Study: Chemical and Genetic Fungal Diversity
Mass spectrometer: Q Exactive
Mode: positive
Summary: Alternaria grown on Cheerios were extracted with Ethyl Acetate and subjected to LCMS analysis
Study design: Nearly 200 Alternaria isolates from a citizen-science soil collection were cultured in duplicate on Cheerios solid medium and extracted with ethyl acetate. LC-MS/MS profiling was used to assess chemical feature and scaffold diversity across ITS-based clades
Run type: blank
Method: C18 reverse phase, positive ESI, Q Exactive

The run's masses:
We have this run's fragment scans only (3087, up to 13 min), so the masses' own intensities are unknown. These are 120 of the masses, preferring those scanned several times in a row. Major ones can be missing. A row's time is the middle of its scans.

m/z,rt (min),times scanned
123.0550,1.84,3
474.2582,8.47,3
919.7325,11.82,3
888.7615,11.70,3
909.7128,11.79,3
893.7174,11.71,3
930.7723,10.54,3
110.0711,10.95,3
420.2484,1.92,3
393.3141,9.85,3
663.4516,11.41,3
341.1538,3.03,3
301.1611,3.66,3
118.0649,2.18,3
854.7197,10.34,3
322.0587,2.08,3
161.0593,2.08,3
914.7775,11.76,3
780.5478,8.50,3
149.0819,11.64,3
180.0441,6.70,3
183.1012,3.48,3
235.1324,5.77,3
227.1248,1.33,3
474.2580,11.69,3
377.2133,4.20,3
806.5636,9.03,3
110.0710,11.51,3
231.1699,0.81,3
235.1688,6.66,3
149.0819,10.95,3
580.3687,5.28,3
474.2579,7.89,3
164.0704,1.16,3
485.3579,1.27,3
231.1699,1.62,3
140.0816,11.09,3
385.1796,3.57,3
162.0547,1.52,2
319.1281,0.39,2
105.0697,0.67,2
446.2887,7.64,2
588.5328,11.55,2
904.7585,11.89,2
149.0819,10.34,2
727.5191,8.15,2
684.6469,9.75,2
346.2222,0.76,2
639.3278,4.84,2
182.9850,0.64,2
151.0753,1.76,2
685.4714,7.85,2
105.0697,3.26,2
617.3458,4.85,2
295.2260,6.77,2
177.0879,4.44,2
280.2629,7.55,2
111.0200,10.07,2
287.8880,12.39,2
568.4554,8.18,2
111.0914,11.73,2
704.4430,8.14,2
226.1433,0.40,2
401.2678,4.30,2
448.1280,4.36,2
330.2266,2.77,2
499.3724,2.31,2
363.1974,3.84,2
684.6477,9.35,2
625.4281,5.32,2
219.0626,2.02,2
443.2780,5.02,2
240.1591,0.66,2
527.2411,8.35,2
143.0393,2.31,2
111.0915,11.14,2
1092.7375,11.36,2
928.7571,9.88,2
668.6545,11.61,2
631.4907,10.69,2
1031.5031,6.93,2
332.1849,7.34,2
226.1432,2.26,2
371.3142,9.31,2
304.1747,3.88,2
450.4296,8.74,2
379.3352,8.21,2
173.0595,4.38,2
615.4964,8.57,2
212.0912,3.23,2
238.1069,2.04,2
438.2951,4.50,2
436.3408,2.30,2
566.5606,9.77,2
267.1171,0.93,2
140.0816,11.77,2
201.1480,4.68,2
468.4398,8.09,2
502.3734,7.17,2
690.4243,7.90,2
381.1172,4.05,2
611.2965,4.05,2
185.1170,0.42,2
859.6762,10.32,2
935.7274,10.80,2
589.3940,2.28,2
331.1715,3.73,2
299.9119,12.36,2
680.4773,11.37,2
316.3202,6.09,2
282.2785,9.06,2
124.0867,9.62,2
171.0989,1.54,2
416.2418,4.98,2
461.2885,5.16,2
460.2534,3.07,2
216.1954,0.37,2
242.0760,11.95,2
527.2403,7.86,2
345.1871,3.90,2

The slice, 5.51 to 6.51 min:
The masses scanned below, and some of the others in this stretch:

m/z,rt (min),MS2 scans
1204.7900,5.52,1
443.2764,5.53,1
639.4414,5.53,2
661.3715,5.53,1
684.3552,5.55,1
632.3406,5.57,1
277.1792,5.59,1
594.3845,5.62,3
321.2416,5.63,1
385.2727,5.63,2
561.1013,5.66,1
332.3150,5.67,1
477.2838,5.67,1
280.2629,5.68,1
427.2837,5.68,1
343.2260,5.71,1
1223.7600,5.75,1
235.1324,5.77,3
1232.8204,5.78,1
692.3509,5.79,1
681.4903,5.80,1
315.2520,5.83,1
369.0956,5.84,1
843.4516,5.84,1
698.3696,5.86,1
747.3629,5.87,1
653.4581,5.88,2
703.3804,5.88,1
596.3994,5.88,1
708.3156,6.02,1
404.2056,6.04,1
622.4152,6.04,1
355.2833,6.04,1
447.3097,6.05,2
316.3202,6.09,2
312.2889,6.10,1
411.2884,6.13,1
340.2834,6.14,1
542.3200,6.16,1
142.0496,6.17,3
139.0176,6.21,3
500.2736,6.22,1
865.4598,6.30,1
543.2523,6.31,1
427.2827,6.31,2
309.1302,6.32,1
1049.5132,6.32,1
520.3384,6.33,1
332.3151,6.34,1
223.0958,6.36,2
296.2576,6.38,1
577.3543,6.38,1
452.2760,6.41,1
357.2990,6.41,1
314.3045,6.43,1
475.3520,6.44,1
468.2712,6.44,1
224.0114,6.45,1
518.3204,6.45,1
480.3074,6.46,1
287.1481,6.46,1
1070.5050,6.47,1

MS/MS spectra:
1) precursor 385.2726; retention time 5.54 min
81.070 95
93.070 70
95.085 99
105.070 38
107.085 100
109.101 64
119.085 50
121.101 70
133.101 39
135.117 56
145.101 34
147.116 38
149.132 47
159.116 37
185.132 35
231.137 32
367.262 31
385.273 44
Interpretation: The ion is C25H37O3+.
Annotated peaks:
- 81.070 C6H9+
- 93.070 C7H9+
- 95.085 C7H11+
- 105.070 C8H9+
- 107.085 C8H11+
- 109.101 C8H13+
- 119.085 C9H11+
- 121.101 C9H13+
- 133.101 C10H13+
- 135.117 C10H15+
- 145.101 C11H13+
- 147.116 C11H15+
- 149.132 C11H17+
- 159.116 C12H15+
- 185.132 C14H17+
- 231.137 C15H19O2+
- 367.262 C25H35O2+ (loss of H2O)
- 385.273 C25H37O3+ (precursor)

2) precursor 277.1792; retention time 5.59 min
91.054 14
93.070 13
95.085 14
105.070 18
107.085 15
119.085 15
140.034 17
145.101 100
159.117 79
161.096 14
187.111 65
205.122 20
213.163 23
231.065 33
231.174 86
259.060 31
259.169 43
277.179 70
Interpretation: The ion is C17H25O3+.
Annotated peaks:
- 91.054 C7H7+
- 93.070 C7H9+
- 95.085 C7H11+
- 105.070 C8H9+
- 107.085 C8H11+
- 119.085 C9H11+
- 145.101 C11H13+
- 159.117 C12H15+
- 161.096 C11H13O+
- 187.111 C13H15O+ (loss of C4H10O2)
- 205.122 C13H17O2+ (loss of C4H8O)
- 213.163 C16H21+ (loss of CH2O2 + H2O)
- 231.174 C16H23O+ (loss of CH2O2)
- 259.169 C17H23O2+ (loss of H2O)
- 277.179 C17H25O3+ (precursor)

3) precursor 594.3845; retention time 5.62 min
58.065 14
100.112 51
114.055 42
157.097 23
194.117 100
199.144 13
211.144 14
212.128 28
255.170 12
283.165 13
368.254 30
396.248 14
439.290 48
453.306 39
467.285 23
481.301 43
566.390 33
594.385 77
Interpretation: The ion is C30H52N5O7+.
Annotated peaks:
- 58.065 C3H8N+
- 100.112 C6H14N+
- 114.055 C5H8NO2+
- 157.097 C7H13N2O2+
- 194.117 C11H16NO2+
- 199.144 C10H19N2O2+
- 211.144 C11H19N2O2+
- 212.128 C11H18NO3+
- 255.170 C13H23N2O3+
- 283.165 C14H23N2O4+
- 368.254 C19H34N3O4+
- 396.248 C20H34N3O5+
- 439.290 C22H39N4O5+
- 453.306 C23H41N4O5+
- 467.285 C23H39N4O6+
- 481.301 C24H41N4O6+
- 566.390 C29H52N5O6+ (loss of CO)
- 594.385 C30H52N5O7+ (precursor)

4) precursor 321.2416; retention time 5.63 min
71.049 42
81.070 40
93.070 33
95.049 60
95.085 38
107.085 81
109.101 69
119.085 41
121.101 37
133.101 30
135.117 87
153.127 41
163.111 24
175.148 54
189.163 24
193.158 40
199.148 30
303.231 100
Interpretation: C20H33O3+; most likely C20H32O3 as [M+H]+. No structure assigned.
Annotated peaks:
- 71.049 C4H7O+
- 81.070 C6H9+
- 93.070 C7H9+
- 95.049 C6H7O+
- 95.085 C7H11+
- 107.085 C8H11+
- 109.101 C8H13+
- 119.085 C9H11+
- 121.101 C9H13+
- 133.101 C10H13+
- 135.117 C10H15+
- 153.127 C10H17O+
- 163.111 C11H15O+
- 175.148 C13H19+
- 189.163 C14H21+
- 193.158 C13H21O+
- 303.231 C20H31O2+ (loss of H2O)

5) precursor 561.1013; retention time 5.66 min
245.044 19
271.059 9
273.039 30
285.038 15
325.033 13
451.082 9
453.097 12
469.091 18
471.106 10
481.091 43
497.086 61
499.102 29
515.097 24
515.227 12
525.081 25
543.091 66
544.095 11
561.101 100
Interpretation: The ion is C29H21O12+.
Annotated peaks:
- 245.044 C13H9O5+
- 271.059 C15H11O5+
- 273.039 C14H9O6+
- 285.038 C15H9O6+
- 325.033 C17H9O7+
- 453.097 C27H17O7+
- 469.091 C27H17O8+ (loss of C2H4O4)
- 471.106 C27H19O8+ (loss of C2H2O4)
- 481.091 C28H17O8+ (loss of CH4O4)
- 497.086 C28H17O9+ (loss of CH2O2 + H2O)
- 499.102 C28H19O9+ (loss of CH2O3)
- 515.097 C28H19O10+ (loss of CH2O2)
- 525.081 C29H17O10+ (loss of 2 H2O)
- 543.091 C29H19O11+ (loss of H2O)
- 561.101 C29H21O12+ (precursor)

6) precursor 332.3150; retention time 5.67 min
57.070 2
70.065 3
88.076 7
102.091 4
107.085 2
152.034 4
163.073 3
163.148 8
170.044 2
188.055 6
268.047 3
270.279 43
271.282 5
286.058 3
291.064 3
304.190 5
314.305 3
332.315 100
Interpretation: The ion is C19H42NO3+.
Annotated peaks:
- 57.070 C4H9+
- 107.085 C8H11+
- 163.148 C12H19+
- 270.279 C17H36NO+ (loss of C2H6O2)
- 314.305 C19H40NO2+ (loss of H2O)
- 332.315 C19H42NO3+ (precursor)

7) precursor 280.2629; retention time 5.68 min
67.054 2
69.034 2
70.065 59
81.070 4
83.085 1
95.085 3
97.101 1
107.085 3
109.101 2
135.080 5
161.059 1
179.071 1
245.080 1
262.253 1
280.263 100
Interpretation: The ion is C18H34NO+.
Annotated peaks:
- 70.065 C4H8N+
- 81.070 C6H9+
- 95.085 C7H11+
- 107.085 C8H11+
- 135.080 C9H11O+
- 280.263 C18H34NO+ (precursor)

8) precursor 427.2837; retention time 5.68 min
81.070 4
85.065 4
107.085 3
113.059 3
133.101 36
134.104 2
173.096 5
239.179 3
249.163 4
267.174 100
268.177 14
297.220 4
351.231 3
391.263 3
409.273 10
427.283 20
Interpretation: The ion is C27H39O4+. Class: Steroids and steroid derivatives.
Annotated peaks:
- 133.101 C10H13+
- 173.096 C12H13O+
- 267.174 C19H23O+
- 409.273 C27H37O3+ (loss of H2O)
- 427.283 C27H39O4+ (precursor)

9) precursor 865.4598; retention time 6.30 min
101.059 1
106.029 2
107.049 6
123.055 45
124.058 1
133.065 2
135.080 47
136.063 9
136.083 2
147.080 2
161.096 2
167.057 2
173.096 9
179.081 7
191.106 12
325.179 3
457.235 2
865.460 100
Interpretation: Low-mass fragments fit 135.080 C9H11O+, 123.055 C6H7N2O+, 107.049 C7H7O+.

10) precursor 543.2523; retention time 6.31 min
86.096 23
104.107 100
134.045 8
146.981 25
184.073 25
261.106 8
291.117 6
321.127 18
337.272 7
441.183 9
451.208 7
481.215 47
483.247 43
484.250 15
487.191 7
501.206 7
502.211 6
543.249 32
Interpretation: Low-mass fragments fit 104.107 C5H14NO+, 86.096 C5H12N+. Possible markers: 104.107 (choline).

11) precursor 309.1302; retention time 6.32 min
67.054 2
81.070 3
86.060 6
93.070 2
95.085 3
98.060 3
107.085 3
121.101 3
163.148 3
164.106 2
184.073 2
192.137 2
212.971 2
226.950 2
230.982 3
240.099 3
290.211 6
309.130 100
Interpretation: Low-mass fragments fit 121.101 C9H13+, 107.085 C8H11+, 98.060 C5H8NO+, 95.085 C7H11+, 93.070 C7H9+, 86.060 C4H8NO+, 81.070 C6H9+, 67.054 C5H7+.

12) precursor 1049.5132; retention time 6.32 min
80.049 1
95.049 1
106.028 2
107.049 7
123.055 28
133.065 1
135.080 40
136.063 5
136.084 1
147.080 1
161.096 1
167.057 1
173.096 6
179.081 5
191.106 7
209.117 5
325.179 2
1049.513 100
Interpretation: Low-mass fragments fit 135.080 C9H11O+, 123.055 C6H7N2O+, 107.049 C7H7O+.

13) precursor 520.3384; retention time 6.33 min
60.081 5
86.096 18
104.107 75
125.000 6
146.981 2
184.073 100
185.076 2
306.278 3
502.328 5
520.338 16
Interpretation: C26H51NO7P+; most likely C26H50NO7P as [M+H]+. No structure assigned. Class: Glycerophospholipids.
Annotated peaks:
- 60.081 C3H10N+
- 86.096 C5H12N+
- 104.107 C5H14NO+
- 125.000 C2H6O4P+
- 184.073 C5H15NO4P+
- 502.328 C26H49NO6P+ (loss of H2O)
- 520.338 C26H51NO7P+ (precursor)

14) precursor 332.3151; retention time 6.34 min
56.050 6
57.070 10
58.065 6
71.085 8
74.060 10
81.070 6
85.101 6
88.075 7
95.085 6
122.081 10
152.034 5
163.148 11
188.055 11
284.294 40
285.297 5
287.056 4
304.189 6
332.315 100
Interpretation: Tentative composition C19H42NO3+.
Annotated peaks:
- 56.050 C3H6N+
- 57.070 C4H9+
- 58.065 C3H8N+
- 71.085 C5H11+
- 74.060 C3H8NO+
- 81.070 C6H9+
- 85.101 C6H13+
- 88.075 C4H10NO+
- 95.085 C7H11+
- 122.081 C4H12NO3+
- 163.148 C12H19+
- 284.294 C18H38NO+ (loss of CH4O2)
- 332.315 C19H42NO3+ (precursor)

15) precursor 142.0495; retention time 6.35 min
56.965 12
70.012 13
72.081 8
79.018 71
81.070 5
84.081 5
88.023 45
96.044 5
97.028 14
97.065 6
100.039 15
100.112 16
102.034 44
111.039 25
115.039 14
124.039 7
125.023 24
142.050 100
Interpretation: Tentative composition C6H8NO3+.

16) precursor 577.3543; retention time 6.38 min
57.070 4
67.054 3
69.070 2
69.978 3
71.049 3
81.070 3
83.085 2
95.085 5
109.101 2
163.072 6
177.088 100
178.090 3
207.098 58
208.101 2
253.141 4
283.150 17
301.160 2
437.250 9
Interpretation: Tentative composition C40H46N2Na+. This ion alone may not settle the call. Much of the strong signal is not assigned to this ion.

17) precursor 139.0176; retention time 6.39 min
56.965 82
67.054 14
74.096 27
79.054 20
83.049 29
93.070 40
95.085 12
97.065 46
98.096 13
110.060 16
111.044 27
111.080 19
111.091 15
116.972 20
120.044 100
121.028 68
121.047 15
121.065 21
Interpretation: Likely calcium adduct ion: CaC4H7N2O+. A better scan would help confirm this.

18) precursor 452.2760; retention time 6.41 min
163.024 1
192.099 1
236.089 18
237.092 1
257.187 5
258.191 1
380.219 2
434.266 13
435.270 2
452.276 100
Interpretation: [M+Na]+ of C26H39NO4; a weak lead is Antibiotic PF 1052, CCC(C)C1C(=O)C(=C(O)C2C3C(C)CC(C)CC3C=CC2C2(C)OC2C)C(=O)N1C or something close to it.
Annotated peaks:
- 192.099 C9H15NNaO2+
- 236.089 C10H15NNaO4+
- 257.187 C16H26NaO+
- 380.219 C22H31NNaO3+ (loss of C4H8O)
- 434.266 C26H37NNaO3+ (loss of H2O)
- 452.276 C26H39NNaO4+ (precursor)

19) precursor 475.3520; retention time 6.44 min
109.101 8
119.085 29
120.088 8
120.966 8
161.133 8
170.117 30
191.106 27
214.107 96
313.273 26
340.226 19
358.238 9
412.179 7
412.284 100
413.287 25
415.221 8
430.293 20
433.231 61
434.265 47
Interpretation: Mass differences fit C2H7N to 430.293. Low-mass fragments fit 170.117 C9H16NO2+, 161.133 C12H17+, 119.085 C9H11+, 109.101 C8H13+.

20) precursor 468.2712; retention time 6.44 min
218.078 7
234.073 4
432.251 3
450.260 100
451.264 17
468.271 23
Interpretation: C26H39NNaO5+; most likely C26H39NO5 as [M+Na]+. No structure assigned.
Annotated peaks:
- 218.078 C10H13NNaO3+
- 234.073 C10H13NNaO4+
- 450.260 C26H37NNaO4+ (loss of H2O)
- 468.271 C26H39NNaO5+ (precursor)

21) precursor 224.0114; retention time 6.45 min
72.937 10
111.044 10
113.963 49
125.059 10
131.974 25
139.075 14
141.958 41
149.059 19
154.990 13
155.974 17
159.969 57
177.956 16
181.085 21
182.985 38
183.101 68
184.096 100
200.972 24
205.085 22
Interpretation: Likely iron adduct ion: FeC7H10N3O2+.

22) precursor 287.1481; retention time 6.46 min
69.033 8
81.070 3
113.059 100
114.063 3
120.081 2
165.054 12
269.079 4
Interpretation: Tentatively C=C(C)C(=O)OCCOCCOCCOC(=O)C(=C)C (C14H22O6, [M+H]+). Class: Carboxylic acids and derivatives.
Chance of each structure for C14H22O6 [M+H]+:
- C=C(C)C(=O)OCCOCCOCCOC(=O)C(=C)C, p=0.69
- not listed, p=0.31
Annotated peaks:
- 69.033 C4H5O+
- 113.059 C6H9O2+

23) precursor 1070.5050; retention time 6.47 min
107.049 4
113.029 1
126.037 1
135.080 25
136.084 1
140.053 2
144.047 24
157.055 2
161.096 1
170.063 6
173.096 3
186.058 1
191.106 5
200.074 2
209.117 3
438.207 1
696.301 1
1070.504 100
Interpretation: Low-mass fragments fit 135.080 C9H11O+, 107.049 C7H7O+.

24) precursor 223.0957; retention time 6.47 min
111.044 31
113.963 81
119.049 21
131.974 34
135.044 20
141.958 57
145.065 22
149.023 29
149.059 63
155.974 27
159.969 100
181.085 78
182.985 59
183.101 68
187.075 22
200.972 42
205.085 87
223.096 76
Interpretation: C12H15O4+; most likely C12H14O4 as [M+H]+. No structure assigned.

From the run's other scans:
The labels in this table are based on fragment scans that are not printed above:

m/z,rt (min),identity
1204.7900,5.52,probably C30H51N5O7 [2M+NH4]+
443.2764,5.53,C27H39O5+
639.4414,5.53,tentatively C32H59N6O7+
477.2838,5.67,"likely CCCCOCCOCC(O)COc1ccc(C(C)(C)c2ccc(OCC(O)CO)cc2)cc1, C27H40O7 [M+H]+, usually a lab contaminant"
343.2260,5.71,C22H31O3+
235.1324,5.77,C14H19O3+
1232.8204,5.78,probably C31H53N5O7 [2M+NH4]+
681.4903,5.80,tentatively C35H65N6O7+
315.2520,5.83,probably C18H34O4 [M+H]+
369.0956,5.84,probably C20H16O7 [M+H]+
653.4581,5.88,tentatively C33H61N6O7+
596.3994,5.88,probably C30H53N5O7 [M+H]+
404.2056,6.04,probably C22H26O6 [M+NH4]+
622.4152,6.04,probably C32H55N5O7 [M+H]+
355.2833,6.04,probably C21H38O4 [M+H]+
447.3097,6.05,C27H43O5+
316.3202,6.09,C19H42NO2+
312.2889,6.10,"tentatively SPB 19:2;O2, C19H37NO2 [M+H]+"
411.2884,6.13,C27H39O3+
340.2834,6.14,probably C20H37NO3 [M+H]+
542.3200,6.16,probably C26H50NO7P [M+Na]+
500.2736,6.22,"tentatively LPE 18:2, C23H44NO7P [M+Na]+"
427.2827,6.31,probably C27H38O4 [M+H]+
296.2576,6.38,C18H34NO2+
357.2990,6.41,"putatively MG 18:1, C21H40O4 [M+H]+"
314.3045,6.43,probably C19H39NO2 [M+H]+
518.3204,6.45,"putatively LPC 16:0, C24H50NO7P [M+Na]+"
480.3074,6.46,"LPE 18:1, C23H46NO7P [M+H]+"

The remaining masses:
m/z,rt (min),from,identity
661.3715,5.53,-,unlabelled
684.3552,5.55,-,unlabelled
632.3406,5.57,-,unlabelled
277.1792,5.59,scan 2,C17H25O3+
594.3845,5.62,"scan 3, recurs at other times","C30H52N5O7+ (perhaps background, or a peak's tail)"
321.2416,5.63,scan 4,probably C20H32O3 [M+H]+
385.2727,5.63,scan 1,C25H37O3+
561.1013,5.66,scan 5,C29H21O12+
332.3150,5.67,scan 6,C19H42NO3+
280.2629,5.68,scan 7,C18H34NO+
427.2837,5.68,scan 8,C27H39O4+
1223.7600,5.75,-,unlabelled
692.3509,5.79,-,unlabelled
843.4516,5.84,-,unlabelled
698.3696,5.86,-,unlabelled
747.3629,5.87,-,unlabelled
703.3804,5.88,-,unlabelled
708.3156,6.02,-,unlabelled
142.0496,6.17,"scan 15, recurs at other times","tentatively C6H8NO3+ (perhaps background, or a peak's tail)"
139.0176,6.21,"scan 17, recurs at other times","probably a calcium adduct ion (perhaps background, or a peak's tail)"
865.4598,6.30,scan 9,unlabelled
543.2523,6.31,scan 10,unlabelled
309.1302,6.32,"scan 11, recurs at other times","unlabelled (perhaps background, or a peak's tail)"
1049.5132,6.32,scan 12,unlabelled
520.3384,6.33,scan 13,probably C26H50NO7P [M+H]+
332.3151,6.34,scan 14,tentatively C19H42NO3+
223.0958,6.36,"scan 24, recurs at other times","probably C12H14O4 [M+H]+ (perhaps background, or a peak's tail)"
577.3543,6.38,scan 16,tentatively C40H46N2Na+ (the spectrum may be mixed)
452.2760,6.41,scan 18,"tentatively Antibiotic PF 1052 or an isomer, C26H39NO4 [M+Na]+"
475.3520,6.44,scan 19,unlabelled
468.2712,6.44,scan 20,probably C26H39NO5 [M+Na]+
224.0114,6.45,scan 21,probably an iron adduct ion
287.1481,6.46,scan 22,"tentatively C=C(C)C(=O)OCCOCCOCCOC(=O)C(=C)C, C14H22O6 [M+H]+, usually a lab contaminant"
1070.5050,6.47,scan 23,unlabelled